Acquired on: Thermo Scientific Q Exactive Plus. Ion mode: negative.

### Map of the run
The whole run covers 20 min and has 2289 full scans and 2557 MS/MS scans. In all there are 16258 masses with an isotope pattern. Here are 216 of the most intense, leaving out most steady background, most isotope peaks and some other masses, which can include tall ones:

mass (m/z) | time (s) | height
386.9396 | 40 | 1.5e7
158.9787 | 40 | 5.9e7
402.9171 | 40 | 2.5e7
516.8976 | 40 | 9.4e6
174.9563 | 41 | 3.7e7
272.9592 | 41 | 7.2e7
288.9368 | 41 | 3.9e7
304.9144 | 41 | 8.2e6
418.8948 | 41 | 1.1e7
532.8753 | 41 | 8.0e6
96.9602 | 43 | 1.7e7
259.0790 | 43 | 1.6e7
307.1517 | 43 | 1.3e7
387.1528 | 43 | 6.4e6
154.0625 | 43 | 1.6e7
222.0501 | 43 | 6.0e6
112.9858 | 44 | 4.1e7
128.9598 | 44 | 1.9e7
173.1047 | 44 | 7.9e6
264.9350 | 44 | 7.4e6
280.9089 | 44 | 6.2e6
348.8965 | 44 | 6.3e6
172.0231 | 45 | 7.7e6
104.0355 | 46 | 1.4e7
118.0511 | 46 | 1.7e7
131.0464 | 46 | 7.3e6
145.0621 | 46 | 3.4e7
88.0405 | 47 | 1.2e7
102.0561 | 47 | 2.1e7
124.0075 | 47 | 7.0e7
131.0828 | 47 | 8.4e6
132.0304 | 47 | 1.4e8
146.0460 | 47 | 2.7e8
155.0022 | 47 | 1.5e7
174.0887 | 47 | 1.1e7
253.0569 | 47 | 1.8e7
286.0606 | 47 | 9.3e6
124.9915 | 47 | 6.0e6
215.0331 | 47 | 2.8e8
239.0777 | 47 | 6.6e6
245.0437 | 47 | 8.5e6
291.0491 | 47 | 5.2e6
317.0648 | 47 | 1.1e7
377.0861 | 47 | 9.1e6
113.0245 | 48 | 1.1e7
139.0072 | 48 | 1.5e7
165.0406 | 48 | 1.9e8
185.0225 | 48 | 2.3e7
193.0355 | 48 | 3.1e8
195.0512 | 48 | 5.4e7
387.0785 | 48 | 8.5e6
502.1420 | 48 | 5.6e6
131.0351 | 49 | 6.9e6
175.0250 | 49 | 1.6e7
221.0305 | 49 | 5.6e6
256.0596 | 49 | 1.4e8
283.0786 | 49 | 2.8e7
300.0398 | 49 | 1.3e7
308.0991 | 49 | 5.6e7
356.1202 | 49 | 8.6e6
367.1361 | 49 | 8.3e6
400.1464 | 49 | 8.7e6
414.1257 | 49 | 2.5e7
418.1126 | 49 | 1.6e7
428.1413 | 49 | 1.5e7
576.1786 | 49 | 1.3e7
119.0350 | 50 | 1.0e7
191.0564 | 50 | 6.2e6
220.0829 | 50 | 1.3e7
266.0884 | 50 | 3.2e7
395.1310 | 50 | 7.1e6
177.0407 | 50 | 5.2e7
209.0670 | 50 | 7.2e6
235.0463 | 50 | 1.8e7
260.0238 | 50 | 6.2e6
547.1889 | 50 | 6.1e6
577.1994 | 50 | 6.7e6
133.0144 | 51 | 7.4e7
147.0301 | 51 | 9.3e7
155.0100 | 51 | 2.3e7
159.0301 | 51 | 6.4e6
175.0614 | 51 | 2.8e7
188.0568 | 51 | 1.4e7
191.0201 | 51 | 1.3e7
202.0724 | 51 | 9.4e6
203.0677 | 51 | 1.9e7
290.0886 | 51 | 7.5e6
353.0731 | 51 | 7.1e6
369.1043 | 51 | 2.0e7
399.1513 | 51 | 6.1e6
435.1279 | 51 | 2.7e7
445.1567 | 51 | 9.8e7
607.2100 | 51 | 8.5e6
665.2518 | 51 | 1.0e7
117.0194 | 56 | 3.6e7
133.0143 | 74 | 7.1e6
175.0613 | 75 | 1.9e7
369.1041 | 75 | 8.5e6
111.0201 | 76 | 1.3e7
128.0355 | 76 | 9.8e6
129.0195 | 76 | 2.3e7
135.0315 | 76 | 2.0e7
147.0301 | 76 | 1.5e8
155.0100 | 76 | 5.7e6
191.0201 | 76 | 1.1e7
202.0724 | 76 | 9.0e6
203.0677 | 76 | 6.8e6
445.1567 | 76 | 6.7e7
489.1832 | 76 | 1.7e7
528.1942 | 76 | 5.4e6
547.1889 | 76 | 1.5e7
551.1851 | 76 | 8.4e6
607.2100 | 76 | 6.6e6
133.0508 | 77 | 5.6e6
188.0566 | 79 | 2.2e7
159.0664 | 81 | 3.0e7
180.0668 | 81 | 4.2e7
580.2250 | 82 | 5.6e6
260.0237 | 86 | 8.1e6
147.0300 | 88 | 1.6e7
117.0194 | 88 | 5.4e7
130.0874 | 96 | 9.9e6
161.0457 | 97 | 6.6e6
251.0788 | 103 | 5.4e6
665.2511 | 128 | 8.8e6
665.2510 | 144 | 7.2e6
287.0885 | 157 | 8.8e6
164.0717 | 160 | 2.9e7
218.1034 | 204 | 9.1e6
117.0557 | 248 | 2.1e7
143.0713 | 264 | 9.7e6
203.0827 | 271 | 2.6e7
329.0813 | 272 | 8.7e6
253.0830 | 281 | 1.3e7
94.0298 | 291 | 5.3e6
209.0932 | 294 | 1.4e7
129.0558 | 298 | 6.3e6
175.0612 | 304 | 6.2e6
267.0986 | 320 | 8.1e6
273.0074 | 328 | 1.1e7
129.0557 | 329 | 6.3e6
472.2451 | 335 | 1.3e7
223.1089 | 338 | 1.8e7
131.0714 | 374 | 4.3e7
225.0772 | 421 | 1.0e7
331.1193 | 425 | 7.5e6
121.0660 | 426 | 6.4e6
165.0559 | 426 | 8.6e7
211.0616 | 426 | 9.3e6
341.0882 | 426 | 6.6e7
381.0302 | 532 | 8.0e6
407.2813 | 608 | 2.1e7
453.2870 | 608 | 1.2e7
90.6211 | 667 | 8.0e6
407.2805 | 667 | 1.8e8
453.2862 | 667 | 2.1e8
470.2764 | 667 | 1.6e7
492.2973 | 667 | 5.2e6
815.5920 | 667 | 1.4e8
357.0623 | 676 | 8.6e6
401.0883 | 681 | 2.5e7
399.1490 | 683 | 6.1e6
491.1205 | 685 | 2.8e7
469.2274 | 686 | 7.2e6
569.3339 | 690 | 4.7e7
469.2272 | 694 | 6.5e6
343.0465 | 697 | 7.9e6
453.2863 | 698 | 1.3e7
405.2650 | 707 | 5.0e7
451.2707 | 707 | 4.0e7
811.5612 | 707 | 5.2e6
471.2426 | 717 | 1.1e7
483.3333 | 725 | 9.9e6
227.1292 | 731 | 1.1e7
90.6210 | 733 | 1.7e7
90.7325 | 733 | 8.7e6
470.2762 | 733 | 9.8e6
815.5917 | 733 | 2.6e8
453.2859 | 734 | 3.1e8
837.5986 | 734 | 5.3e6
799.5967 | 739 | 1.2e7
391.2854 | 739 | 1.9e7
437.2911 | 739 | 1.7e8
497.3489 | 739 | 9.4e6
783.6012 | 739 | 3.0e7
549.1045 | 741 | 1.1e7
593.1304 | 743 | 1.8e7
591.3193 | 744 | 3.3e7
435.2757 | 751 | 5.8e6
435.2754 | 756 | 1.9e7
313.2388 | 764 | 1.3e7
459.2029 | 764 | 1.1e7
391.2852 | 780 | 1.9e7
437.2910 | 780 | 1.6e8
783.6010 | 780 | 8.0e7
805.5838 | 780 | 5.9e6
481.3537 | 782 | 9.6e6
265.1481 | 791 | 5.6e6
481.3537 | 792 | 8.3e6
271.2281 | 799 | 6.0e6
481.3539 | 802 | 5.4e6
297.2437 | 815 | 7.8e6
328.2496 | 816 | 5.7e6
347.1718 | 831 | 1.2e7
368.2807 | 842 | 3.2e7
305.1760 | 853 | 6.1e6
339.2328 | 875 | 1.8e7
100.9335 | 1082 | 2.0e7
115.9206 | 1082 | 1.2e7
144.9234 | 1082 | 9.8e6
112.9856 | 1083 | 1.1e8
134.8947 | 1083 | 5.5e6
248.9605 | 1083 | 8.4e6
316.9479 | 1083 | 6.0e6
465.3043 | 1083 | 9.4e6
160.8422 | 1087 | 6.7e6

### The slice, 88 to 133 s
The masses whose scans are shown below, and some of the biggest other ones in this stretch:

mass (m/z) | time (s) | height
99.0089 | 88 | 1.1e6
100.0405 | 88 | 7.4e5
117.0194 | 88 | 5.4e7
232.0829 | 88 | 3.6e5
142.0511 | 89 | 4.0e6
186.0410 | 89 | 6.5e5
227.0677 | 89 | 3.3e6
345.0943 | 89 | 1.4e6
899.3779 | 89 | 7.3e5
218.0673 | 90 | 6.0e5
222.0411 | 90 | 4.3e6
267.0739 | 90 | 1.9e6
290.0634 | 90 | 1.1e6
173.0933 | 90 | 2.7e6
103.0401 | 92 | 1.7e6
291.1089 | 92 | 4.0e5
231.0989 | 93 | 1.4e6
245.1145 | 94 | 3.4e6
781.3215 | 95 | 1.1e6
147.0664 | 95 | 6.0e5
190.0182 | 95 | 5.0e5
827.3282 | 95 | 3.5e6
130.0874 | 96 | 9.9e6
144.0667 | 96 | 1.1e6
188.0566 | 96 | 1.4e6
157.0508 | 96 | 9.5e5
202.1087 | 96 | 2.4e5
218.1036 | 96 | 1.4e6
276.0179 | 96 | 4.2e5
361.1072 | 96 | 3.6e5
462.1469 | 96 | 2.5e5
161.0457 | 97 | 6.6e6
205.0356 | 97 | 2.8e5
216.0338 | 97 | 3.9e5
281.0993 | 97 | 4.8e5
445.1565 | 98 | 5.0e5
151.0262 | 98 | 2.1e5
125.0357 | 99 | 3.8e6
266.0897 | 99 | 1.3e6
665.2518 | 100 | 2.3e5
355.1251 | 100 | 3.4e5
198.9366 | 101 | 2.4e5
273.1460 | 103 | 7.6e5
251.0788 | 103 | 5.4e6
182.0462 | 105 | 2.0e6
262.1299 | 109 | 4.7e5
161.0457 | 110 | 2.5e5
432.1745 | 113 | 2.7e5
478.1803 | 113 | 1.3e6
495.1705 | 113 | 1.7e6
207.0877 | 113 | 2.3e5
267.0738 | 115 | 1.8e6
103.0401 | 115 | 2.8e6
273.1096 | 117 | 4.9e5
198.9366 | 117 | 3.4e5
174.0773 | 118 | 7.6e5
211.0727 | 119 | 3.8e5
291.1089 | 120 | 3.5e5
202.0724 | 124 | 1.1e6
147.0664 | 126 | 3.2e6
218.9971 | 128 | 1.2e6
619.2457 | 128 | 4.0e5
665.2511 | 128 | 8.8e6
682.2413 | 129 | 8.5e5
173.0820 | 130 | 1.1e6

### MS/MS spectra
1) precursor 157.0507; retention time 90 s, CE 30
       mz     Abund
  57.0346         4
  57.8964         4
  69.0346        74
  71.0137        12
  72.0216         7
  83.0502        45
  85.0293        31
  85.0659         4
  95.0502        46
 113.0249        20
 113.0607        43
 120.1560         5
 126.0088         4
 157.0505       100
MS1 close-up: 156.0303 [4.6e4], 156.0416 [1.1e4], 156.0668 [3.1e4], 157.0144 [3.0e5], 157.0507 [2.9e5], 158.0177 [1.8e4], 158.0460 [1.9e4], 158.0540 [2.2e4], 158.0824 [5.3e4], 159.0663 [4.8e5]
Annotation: The ion is C7H9O4-. Estimated probability 1.00.
Peak formulas, by exact mass:
- 57.0346: C3H5O-
- 69.0346: C4H5O- loss of C3H4O3
- 71.0137: C3H3O2- loss of C4H6O2
- 83.0502: C5H7O- loss of C2H2O3
- 85.0293: C4H5O2- loss of C3H4O2
- 85.0659: C5H9O- loss of C2O3
- 95.0502: C6H7O- loss of CH2O3
- 113.0249: C5H5O3- loss of C2H4O
- 113.0607: C6H9O2- loss of CO2
- 157.0505: C7H9O4- precursor

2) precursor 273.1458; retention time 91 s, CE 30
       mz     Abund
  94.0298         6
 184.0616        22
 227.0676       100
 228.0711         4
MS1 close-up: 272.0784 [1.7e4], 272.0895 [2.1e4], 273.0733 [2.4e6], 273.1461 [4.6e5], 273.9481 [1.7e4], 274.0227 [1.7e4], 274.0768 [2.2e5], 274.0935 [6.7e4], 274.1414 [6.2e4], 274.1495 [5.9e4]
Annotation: Ion formula probably C12H21N2O5-. A better scan would help confirm this. Some main peaks are unassigned, so the spectrum may be mixed. The spectrum may be mixed.

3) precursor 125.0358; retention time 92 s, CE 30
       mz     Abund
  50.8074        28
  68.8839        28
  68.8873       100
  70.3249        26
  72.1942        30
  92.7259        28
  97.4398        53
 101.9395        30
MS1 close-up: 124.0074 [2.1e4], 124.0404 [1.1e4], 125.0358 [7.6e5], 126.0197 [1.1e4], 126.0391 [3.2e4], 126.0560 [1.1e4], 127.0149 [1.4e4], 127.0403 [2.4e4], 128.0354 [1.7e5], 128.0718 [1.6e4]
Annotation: The ion is C5H5N2O2-. Some main peaks are unassigned, so the spectrum may be mixed.

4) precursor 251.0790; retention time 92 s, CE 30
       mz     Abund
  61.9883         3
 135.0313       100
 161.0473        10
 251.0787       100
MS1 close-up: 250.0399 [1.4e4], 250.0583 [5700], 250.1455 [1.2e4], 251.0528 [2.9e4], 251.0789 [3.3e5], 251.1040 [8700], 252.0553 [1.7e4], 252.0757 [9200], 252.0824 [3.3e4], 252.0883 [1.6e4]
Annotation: The ion is C10H11N4O4-. Estimated probability 1.00. Class: Purine nucleosides.
Peak formulas, by exact mass:
- 135.0313: C5H3N4O-
- 161.0473: C7H5N4O- loss of C3H6O3
- 251.0787: C10H11N4O4- precursor

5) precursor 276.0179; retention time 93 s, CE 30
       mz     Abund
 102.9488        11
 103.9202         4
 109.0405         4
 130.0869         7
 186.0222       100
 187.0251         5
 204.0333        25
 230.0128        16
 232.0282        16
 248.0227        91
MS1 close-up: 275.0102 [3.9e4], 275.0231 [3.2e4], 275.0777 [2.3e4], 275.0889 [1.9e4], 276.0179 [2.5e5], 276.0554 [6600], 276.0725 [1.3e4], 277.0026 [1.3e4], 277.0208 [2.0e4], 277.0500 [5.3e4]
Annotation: Ion formula probably C9H10NO7S-. Estimated probability 0.67.
Peak formulas, by exact mass:
- 186.0222: C7H8NO3S- loss of C2H2O4
- 204.0333: C7H10NO4S- loss of C2O3
- 230.0128: C8H8NO5S- loss of CH2O2
- 232.0282: C8H10NO5S- loss of CO2
- 248.0227: C8H10NO6S- loss of CO

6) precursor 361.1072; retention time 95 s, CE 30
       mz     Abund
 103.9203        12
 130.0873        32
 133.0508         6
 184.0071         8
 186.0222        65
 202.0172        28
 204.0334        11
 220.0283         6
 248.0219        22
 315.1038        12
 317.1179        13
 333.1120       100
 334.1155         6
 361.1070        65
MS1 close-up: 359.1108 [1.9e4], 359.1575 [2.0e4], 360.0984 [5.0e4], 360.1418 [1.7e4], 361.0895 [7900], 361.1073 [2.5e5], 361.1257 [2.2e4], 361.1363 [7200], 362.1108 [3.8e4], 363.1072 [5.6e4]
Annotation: Precursor loses CO to 333.1120, CO2 to 317.1179. Tentative formulas, best first: C14H21N2O7S-, score 0.25; C16H18N4O4P-, score 0.12. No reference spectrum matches.

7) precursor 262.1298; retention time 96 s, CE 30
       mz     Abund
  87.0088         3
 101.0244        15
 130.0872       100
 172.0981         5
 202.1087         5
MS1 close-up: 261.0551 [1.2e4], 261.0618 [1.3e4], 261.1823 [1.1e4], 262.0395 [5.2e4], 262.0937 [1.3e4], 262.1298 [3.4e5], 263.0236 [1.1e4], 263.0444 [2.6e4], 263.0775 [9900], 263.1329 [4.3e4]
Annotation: Likely formula C11H21NO6 ([M-H]-, ion C11H20NO6-). Estimated probability 0.99. Class: Carboxylic acids and derivatives.
Possible structures for C11H21NO6 [M-H]- (probability):
- CC(C)CC(NCC(=O)C(O)C(O)CO)C(=O)O (0.17)
- CCC(C)C(NCC(=O)C(O)C(O)CO)C(=O)O (0.05)
- something else (0.78)
Peak formulas, by exact mass:
- 101.0244: C4H5O3-
- 130.0872: C6H12NO2-
- 172.0981: C8H14NO3- loss of C3H6O3
- 202.1087: C9H16NO4- loss of C2H4O2

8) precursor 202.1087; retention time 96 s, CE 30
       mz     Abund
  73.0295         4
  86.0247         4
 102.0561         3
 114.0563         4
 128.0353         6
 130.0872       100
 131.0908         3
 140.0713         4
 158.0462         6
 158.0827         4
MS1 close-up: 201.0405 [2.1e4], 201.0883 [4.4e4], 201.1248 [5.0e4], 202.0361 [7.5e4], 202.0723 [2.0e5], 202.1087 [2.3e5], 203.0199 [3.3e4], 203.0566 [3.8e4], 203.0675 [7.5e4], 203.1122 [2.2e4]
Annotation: Likely formula C9H17NO4 ([M-H]-, ion C9H16NO4-). Estimated probability 0.94.
Possible structures for C9H17NO4 [M-H]- (probability):
- 2-(2-carboxyethylamino)-4-methylpentanoic acid, CC(C)CC(NCCC(=O)O)C(=O)O (0.10)
- 2-(2-carboxyethylamino)-3-methylpentanoic acid, CCC(C)C(NCCC(=O)O)C(=O)O (0.04)
- something else (0.86)
Peak formulas, by exact mass:
- 73.0295: C3H5O2-
- 86.0247: C3H4NO2-
- 114.0563: C5H8NO2- loss of C4H8O2
- 128.0353: C5H6NO3- loss of C4H10O
- 130.0872: C6H12NO2- loss of C3H4O2
- 140.0713: C7H10NO2- loss of C2H6O2
- 158.0462: C6H8NO4- loss of C3H8

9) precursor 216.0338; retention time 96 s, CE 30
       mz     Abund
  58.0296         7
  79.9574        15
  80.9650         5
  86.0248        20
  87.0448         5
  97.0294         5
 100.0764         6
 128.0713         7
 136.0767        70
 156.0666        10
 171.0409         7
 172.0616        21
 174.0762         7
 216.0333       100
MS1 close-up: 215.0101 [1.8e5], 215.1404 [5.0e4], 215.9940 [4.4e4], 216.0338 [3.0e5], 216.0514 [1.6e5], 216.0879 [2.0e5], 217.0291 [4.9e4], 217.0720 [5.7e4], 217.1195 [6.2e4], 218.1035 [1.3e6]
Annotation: Ion formula probably C8H10NO4S-. Estimated probability 0.57. The spectrum may be mixed.
Possible structures for C8H11NO4S [M-H]- (probability):
- Tyramine O-sulfate, NCCc1ccc(OS(=O)(=O)O)cc1 (0.09)
- (5-ethyl-2-hydroxyphenyl)sulfamic acid, CCc1ccc(O)c(NS(=O)(=O)O)c1 (0.04)
- (2-amino-3,6-dimethylphenyl) hydrogen sulfate, Cc1ccc(C)c(OS(=O)(=O)O)c1N (0.04)
- something else (0.83)
Peak formulas, by exact mass:
- 58.0296: C2H4NO-
- 80.9650: HO3S-
- 86.0248: C3H4NO2-
- 87.0448: C4H7O2-
- 97.0294: C5H5O2-
- 100.0764: C5H10NO-
- 128.0713: C6H10NO2- loss of C2O2S
- 136.0767: C8H10NO- loss of SO3
- 156.0666: C7H10NO3- loss of COS
- 172.0616: C7H10NO4- loss of CS
- 216.0333: C8H10NO4S- precursor

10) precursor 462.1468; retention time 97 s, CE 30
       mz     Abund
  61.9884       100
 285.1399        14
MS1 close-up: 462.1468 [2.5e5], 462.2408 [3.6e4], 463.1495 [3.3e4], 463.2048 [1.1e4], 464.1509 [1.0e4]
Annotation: Tentative formulas, best first: C28H20N3O4-, score 0.75. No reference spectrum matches.

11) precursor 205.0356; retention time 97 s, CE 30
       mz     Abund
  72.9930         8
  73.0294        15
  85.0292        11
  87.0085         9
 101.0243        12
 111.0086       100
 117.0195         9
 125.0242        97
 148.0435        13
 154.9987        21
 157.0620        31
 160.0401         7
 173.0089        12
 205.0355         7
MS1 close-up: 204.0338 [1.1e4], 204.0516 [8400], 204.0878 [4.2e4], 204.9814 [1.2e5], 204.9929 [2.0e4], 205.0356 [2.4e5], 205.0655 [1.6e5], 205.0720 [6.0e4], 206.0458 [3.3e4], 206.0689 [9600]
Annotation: The ion is C7H9O7-. Estimated probability 0.99.
Peak formulas, by exact mass:
- 72.9930: C2HO3-
- 73.0294: C3H5O2-
- 85.0292: C4H5O2-
- 87.0085: C3H3O3-
- 101.0243: C4H5O3-
- 111.0086: C5H3O3- loss of C2H6O4
- 117.0195: C4H5O4- loss of C3H4O3
- 125.0242: C6H5O3- loss of CH4O4
- 173.0089: C6H5O6- loss of CH4O
- 205.0355: C7H9O7- precursor

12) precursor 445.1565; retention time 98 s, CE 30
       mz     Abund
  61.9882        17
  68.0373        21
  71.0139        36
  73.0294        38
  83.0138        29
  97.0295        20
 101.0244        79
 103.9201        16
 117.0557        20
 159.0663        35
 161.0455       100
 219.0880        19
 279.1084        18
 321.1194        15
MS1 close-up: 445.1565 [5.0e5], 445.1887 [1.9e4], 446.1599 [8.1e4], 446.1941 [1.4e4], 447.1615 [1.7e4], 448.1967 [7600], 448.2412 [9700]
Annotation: The ion is C16H29O14-. Estimated probability 0.99. Class: Organooxygen compounds.
Peak formulas, by exact mass:
- 71.0139: C3H3O2-
- 73.0294: C3H5O2-
- 83.0138: C4H3O2-
- 97.0295: C5H5O2-
- 101.0244: C4H5O3-
- 117.0557: C5H9O3-
- 159.0663: C7H11O4-
- 161.0455: C6H9O5-
- 219.0880: C9H15O6-
- 279.1084: C11H19O8-
- 321.1194: C13H21O9-

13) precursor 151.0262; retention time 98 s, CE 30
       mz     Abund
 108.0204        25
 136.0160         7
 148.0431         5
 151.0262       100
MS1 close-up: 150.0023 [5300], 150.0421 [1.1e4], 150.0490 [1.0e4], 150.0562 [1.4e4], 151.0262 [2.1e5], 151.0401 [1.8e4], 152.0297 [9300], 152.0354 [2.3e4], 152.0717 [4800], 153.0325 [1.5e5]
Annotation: Likely formula C5H4N4O2 ([M-H]-, ion C5H3N4O2-). Estimated probability 0.98.
Possible structures for C5H4N4O2 [M-H]- (probability):
- Oxypurinol, O=c1nc2[nH][nH]cc-2c(=O)[nH]1 (0.48)
- something else (0.52)
Peak formulas, by exact mass:
- 108.0204: C4H2N3O- loss of HNCO
- 151.0262: C5H3N4O2- precursor

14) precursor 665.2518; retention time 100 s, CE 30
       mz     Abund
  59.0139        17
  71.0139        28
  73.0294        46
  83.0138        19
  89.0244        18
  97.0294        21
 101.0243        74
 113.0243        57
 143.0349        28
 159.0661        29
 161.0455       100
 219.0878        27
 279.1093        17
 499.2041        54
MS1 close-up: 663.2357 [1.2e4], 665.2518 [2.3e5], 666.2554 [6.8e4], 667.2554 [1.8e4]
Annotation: Ion formula probably C25H45O20-. Estimated probability 0.81.
Peak formulas, by exact mass:
- 59.0139: C2H3O2-
- 71.0139: C3H3O2-
- 73.0294: C3H5O2-
- 83.0138: C4H3O2-
- 89.0244: C3H5O3-
- 97.0294: C5H5O2-
- 101.0243: C4H5O3-
- 113.0243: C5H5O3-
- 143.0349: C6H7O4-
- 159.0661: C7H11O4-
- 161.0455: C6H9O5-
- 219.0878: C9H15O6-
- 279.1093: C11H19O8-
- 499.2041: C20H35O14-

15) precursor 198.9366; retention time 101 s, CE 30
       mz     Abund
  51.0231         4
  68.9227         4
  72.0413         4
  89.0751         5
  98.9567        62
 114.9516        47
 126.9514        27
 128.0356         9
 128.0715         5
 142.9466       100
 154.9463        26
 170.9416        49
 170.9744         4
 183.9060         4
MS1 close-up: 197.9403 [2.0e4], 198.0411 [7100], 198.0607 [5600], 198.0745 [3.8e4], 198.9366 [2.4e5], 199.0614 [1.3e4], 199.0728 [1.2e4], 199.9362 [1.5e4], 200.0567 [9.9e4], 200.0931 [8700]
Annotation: Reads as inorganic or metal-containing ion. Estimated probability 0.80.

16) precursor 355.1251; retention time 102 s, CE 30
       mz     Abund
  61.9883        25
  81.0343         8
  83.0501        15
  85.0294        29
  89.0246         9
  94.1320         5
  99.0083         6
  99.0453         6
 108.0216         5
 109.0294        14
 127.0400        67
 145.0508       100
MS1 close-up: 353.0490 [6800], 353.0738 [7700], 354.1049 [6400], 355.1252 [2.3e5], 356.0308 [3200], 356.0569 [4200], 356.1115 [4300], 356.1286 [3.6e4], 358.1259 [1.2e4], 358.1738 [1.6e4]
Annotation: Ion formula probably C13H23O11-. Estimated probability 0.58.
Peak formulas, by exact mass:
- 81.0343: C5H5O-
- 83.0501: C5H7O-
- 85.0294: C4H5O2-
- 89.0246: C3H5O3-
- 99.0083: C4H3O3-
- 99.0453: C5H7O2-
- 109.0294: C6H5O2-
- 127.0400: C6H7O3-
- 145.0508: C6H9O4-

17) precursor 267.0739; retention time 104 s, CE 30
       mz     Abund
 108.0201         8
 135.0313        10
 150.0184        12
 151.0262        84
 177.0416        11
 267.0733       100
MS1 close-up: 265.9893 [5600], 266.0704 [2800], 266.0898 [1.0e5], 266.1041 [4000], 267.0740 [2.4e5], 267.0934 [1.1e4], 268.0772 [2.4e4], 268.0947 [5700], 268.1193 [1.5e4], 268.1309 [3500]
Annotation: The ion is C10H11N4O5-. Estimated probability 1.00.
Peak formulas, by exact mass:
- 108.0201: C4H2N3O-
- 135.0313: C5H3N4O-
- 151.0262: C5H3N4O2-
- 177.0416: C7H5N4O2- loss of C3H6O3
- 267.0733: C10H11N4O5- precursor

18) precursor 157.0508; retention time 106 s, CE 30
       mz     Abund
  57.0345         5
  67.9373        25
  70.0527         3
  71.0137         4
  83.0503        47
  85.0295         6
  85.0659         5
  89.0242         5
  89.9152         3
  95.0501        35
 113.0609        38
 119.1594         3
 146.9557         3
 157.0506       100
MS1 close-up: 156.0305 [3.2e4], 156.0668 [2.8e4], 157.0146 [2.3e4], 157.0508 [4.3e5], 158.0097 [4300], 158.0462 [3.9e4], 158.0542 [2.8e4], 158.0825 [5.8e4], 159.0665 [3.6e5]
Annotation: The ion is C7H9O4-. Estimated probability 1.00.
Peak formulas, by exact mass:
- 57.0345: C3H5O-
- 71.0137: C3H3O2- loss of C4H6O2
- 83.0503: C5H7O- loss of C2H2O3
- 85.0295: C4H5O2- loss of C3H4O2
- 85.0659: C5H9O- loss of C2O3
- 89.0242: C3H5O3- loss of C4H4O
- 95.0501: C6H7O- loss of CH2O3
- 113.0609: C6H9O2- loss of CO2
- 157.0506: C7H9O4- precursor

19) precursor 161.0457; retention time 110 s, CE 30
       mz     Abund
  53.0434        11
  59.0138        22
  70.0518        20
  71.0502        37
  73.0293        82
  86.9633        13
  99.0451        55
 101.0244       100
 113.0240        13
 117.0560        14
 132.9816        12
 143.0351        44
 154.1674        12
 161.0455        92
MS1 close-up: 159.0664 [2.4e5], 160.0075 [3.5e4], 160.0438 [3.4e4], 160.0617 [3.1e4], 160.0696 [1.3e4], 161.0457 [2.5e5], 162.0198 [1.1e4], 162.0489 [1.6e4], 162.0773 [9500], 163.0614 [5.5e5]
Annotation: The ion is C6H9O5-. Estimated probability 1.00.
Peak formulas, by exact mass:
- 59.0138: C2H3O2-
- 71.0502: C4H7O- loss of C2H2O4
- 73.0293: C3H5O2- loss of C3H4O3
- 99.0451: C5H7O2- loss of CH2O3
- 101.0244: C4H5O3- loss of C2H4O2
- 113.0240: C5H5O3- loss of CH4O2
- 117.0560: C5H9O3- loss of CO2
- 143.0351: C6H7O4- loss of H2O
- 161.0455: C6H9O5- precursor

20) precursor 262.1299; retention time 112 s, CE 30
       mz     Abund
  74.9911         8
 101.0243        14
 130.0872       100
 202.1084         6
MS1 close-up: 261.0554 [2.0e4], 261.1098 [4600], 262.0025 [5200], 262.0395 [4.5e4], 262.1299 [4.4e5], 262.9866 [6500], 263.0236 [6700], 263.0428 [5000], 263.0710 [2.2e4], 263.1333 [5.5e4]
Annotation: Likely formula C11H21NO6 ([M-H]-, ion C11H20NO6-). Estimated probability 0.99.
Possible structures for C11H21NO6 [M-H]- (probability):
- CC(C)CC(NCC(=O)C(O)C(O)CO)C(=O)O (0.17)
- CCC(C)C(NCC(=O)C(O)C(O)CO)C(=O)O (0.05)
- something else (0.78)
Peak formulas, by exact mass:
- 101.0243: C4H5O3-
- 130.0872: C6H12NO2-
- 202.1084: C9H16NO4- loss of C2H4O2

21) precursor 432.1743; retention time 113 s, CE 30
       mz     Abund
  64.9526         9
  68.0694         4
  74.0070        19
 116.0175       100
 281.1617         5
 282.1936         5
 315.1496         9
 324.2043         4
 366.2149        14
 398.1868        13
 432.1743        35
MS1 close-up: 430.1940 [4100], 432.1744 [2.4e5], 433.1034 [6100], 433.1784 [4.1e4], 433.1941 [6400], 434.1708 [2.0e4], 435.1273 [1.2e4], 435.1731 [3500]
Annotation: Precursor loses H2S to 398.1868. No formula scored well. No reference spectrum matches.

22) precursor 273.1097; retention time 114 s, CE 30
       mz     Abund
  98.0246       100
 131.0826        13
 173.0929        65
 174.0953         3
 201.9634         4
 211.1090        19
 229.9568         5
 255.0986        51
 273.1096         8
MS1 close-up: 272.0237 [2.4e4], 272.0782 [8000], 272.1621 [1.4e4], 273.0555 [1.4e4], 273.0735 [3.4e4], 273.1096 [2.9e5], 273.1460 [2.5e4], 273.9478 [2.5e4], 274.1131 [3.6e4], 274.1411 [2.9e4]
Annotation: Likely formula C11H18N2O6 ([M-H]-, ion C11H17N2O6-). Estimated probability 1.00.
Possible structures for C11H18N2O6 [M-H]- (probability):
- CC(=O)NCCCC(NC(=O)CCC(=O)O)C(=O)O (in silico) (0.06)
- CC(=O)NC(CCCNC(=O)CCC(=O)O)C(=O)O (in silico) (0.05)
- something else (0.89)
Peak formulas, by exact mass:
- 98.0246: C4H4NO2-
- 131.0826: C5H11N2O2-
- 173.0929: C7H13N2O3-
- 211.1090: C10H15N2O3- loss of CH2O3
- 255.0986: C11H15N2O5- loss of H2O
- 273.1096: C11H17N2O6- precursor

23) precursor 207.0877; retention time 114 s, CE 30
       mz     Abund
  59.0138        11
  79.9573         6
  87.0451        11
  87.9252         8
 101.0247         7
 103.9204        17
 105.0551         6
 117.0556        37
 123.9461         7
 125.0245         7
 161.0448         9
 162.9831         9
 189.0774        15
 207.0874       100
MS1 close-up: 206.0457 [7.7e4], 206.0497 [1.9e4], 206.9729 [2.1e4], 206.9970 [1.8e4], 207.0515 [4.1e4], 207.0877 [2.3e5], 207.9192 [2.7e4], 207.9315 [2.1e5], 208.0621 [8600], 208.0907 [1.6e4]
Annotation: The ion is C8H15O6-. Estimated probability 0.98.
Peak formulas, by exact mass:
- 59.0138: C2H3O2-
- 87.0451: C4H7O2-
- 101.0247: C4H5O3-
- 105.0551: C4H9O3-
- 117.0556: C5H9O3- loss of C3H6O3
- 125.0245: C6H5O3-
- 161.0448: C6H9O5- loss of C2H6O
- 189.0774: C8H13O5- loss of H2O
- 207.0874: C8H15O6- precursor

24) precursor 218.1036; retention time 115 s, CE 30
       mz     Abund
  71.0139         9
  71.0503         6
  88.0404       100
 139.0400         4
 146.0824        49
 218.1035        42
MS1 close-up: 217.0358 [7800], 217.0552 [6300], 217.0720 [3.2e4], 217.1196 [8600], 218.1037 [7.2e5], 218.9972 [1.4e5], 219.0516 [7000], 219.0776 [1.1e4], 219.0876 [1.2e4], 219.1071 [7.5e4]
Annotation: pantothenic acid, CC(C)(CO)C(O)C(=O)NCCC(=O)O; C9H17NO5, [M-H]-. No standard was run. Estimated probability 0.97. Class: Organooxygen compounds.
Possible structures for C9H17NO5 [M-H]- (probability):
- pantothenic acid, CC(C)(CO)C(O)C(=O)NCCC(=O)O (0.97)
- something else (0.03)
Peak formulas, by exact mass:
- 71.0139: C3H3O2-
- 71.0503: C4H7O- (piece *C(C)(C)CO)
- 88.0404: C3H6NO2-
- 139.0400: C7H7O3-
- 146.0824: C6H12NO3- (piece *NC(=O)C(O)C(C)(C)CO)
- 218.1035: C9H16NO5- precursor

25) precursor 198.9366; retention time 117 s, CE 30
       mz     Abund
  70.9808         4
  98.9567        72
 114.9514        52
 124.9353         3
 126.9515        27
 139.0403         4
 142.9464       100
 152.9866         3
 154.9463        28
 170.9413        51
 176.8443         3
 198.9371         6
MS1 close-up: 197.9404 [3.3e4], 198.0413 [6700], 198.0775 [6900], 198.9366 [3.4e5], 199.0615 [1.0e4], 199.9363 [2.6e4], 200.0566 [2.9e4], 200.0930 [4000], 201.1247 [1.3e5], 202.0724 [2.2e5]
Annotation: Reads as inorganic or metal-containing ion. Estimated probability 0.80.

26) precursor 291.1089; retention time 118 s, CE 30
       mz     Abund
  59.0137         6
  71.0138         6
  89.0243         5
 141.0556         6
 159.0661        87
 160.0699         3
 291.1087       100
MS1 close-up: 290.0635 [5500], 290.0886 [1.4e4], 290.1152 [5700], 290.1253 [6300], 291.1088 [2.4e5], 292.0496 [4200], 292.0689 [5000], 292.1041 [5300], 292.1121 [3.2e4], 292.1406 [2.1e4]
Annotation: Likely formula C12H20O8 ([M-H]-, ion C12H19O8-). Estimated probability 0.98. Class: Organooxygen compounds.
Peak formulas, by exact mass:
- 59.0137: C2H3O2-
- 71.0138: C3H3O2-
- 89.0243: C3H5O3-
- 141.0556: C7H9O3-
- 159.0661: C7H11O4-
- 291.1087: C12H19O8- precursor

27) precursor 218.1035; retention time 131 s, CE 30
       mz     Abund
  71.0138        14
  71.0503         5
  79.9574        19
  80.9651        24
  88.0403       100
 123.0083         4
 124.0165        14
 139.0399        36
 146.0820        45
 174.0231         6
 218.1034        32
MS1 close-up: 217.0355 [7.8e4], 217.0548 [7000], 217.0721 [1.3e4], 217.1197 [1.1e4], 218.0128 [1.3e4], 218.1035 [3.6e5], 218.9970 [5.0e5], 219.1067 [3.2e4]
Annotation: Tentatively pantothenic acid, CC(C)(CO)C(O)C(=O)NCCC(=O)O or a related isomer (C9H17NO5, [M-H]-). Estimated probability 0.65.
Possible structures for C9H17NO5 [M-H]- (probability):
- pantothenic acid, CC(C)(CO)C(O)C(=O)NCCC(=O)O (0.48)
- CC(C)(CO)C(O)C(=O)OCCC(N)=O (0.05)
- 4-(2-carboxyethylamino)-3-hydroxy-2,2-dimethylbutanoic acid, CC(C)(C(=O)O)C(O)CNCCC(=O)O (0.03)
- something else (0.44)
Peak formulas, by exact mass:
- 71.0138: C3H3O2-
- 71.0503: C4H7O-
- 88.0403: C3H6NO2-
- 124.0165: C6H4O3-•
- 139.0399: C7H7O3-
- 146.0820: C6H12NO3- loss of C3H4O2
- 218.1034: C9H16NO5- precursor

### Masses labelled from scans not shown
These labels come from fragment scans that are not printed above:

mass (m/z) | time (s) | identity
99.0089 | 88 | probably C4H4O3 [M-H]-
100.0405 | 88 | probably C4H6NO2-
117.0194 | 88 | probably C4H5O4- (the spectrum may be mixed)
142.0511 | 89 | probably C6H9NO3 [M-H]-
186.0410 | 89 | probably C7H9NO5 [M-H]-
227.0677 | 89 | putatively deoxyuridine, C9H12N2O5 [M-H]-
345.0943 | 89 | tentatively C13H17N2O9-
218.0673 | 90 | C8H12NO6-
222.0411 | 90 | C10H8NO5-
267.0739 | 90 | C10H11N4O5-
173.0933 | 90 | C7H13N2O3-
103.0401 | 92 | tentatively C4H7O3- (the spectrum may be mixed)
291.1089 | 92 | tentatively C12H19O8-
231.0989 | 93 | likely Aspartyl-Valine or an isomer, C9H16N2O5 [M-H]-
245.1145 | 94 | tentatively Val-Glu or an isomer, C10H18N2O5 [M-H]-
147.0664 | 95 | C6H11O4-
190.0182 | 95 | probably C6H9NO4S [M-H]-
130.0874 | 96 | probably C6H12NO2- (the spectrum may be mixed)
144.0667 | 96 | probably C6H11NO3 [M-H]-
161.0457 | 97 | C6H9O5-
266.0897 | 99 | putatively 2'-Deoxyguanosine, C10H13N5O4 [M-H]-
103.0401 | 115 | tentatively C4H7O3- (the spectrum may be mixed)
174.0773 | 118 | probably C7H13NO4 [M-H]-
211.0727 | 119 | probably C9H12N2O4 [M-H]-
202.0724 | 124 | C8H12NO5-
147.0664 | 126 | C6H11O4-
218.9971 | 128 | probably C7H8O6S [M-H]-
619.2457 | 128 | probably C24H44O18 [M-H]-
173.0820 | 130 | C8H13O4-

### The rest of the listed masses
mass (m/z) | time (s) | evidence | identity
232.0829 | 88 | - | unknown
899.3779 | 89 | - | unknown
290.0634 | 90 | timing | probably [M+NO3]- of the molecule that gives 227.0677 (putatively deoxyuridine)
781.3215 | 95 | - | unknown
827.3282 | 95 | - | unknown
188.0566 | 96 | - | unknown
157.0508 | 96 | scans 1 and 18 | C7H9O4-
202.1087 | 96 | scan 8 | probably C9H17NO4 [M-H]-
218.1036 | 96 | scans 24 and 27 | pantothenic acid, C9H17NO5 [M-H]-
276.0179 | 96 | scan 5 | tentatively C9H10NO7S-
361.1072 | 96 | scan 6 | unknown
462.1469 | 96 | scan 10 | unknown
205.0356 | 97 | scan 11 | C7H9O7-
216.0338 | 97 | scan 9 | tentatively C8H10NO4S- (the spectrum may be mixed)
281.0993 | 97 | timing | probably [M+NO3]- of the molecule that gives 218.1036 (pantothenic acid)
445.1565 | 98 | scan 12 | C16H29O14-
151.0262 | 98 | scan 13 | probably C5H4N4O2 [M-H]-
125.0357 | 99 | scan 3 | probably C5H5N2O2- (the spectrum may be mixed)
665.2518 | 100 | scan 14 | tentatively C25H45O20-
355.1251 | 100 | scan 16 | tentatively C13H23O11-
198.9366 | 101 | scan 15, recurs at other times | probably an inorganic or metal-containing ion (perhaps background, or a peak's tail)
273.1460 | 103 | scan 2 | tentatively C12H21N2O5- (the spectrum may be mixed)
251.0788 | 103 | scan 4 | C10H11N4O4-
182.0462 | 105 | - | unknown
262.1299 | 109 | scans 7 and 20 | probably C11H21NO6 [M-H]-
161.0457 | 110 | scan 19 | C6H9O5-
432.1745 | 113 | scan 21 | unknown
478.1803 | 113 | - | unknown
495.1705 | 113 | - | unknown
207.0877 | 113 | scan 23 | C8H15O6-
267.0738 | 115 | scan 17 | C10H11N4O5-
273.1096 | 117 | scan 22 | probably C11H18N2O6 [M-H]-
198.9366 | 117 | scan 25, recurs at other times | probably an inorganic or metal-containing ion (perhaps background, or a peak's tail)
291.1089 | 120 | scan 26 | probably C12H20O8 [M-H]-
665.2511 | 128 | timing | probably [M+HCOO]- of the molecule that gives 619.2457 (C24H44O18)
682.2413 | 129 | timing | probably [M+NO3]- of the molecule that gives 619.2457 (C24H44O18)

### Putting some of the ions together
- At 89 s, 2 masses probably come from one molecule, putatively deoxyuridine (C9H12N2O5): 227.0677 [M-H]- and 290.0634 [M+NO3]-.
- At 96 s, 2 masses probably come from one molecule, pantothenic acid (C9H17NO5): 218.1036 [M-H]- and 281.0993 [M+NO3]-.
- At 128 s, 3 masses probably come from one molecule, C24H44O18: 619.2457 [M-H]-, 665.2511 [M+HCOO]- and 682.2413 [M+NO3]-.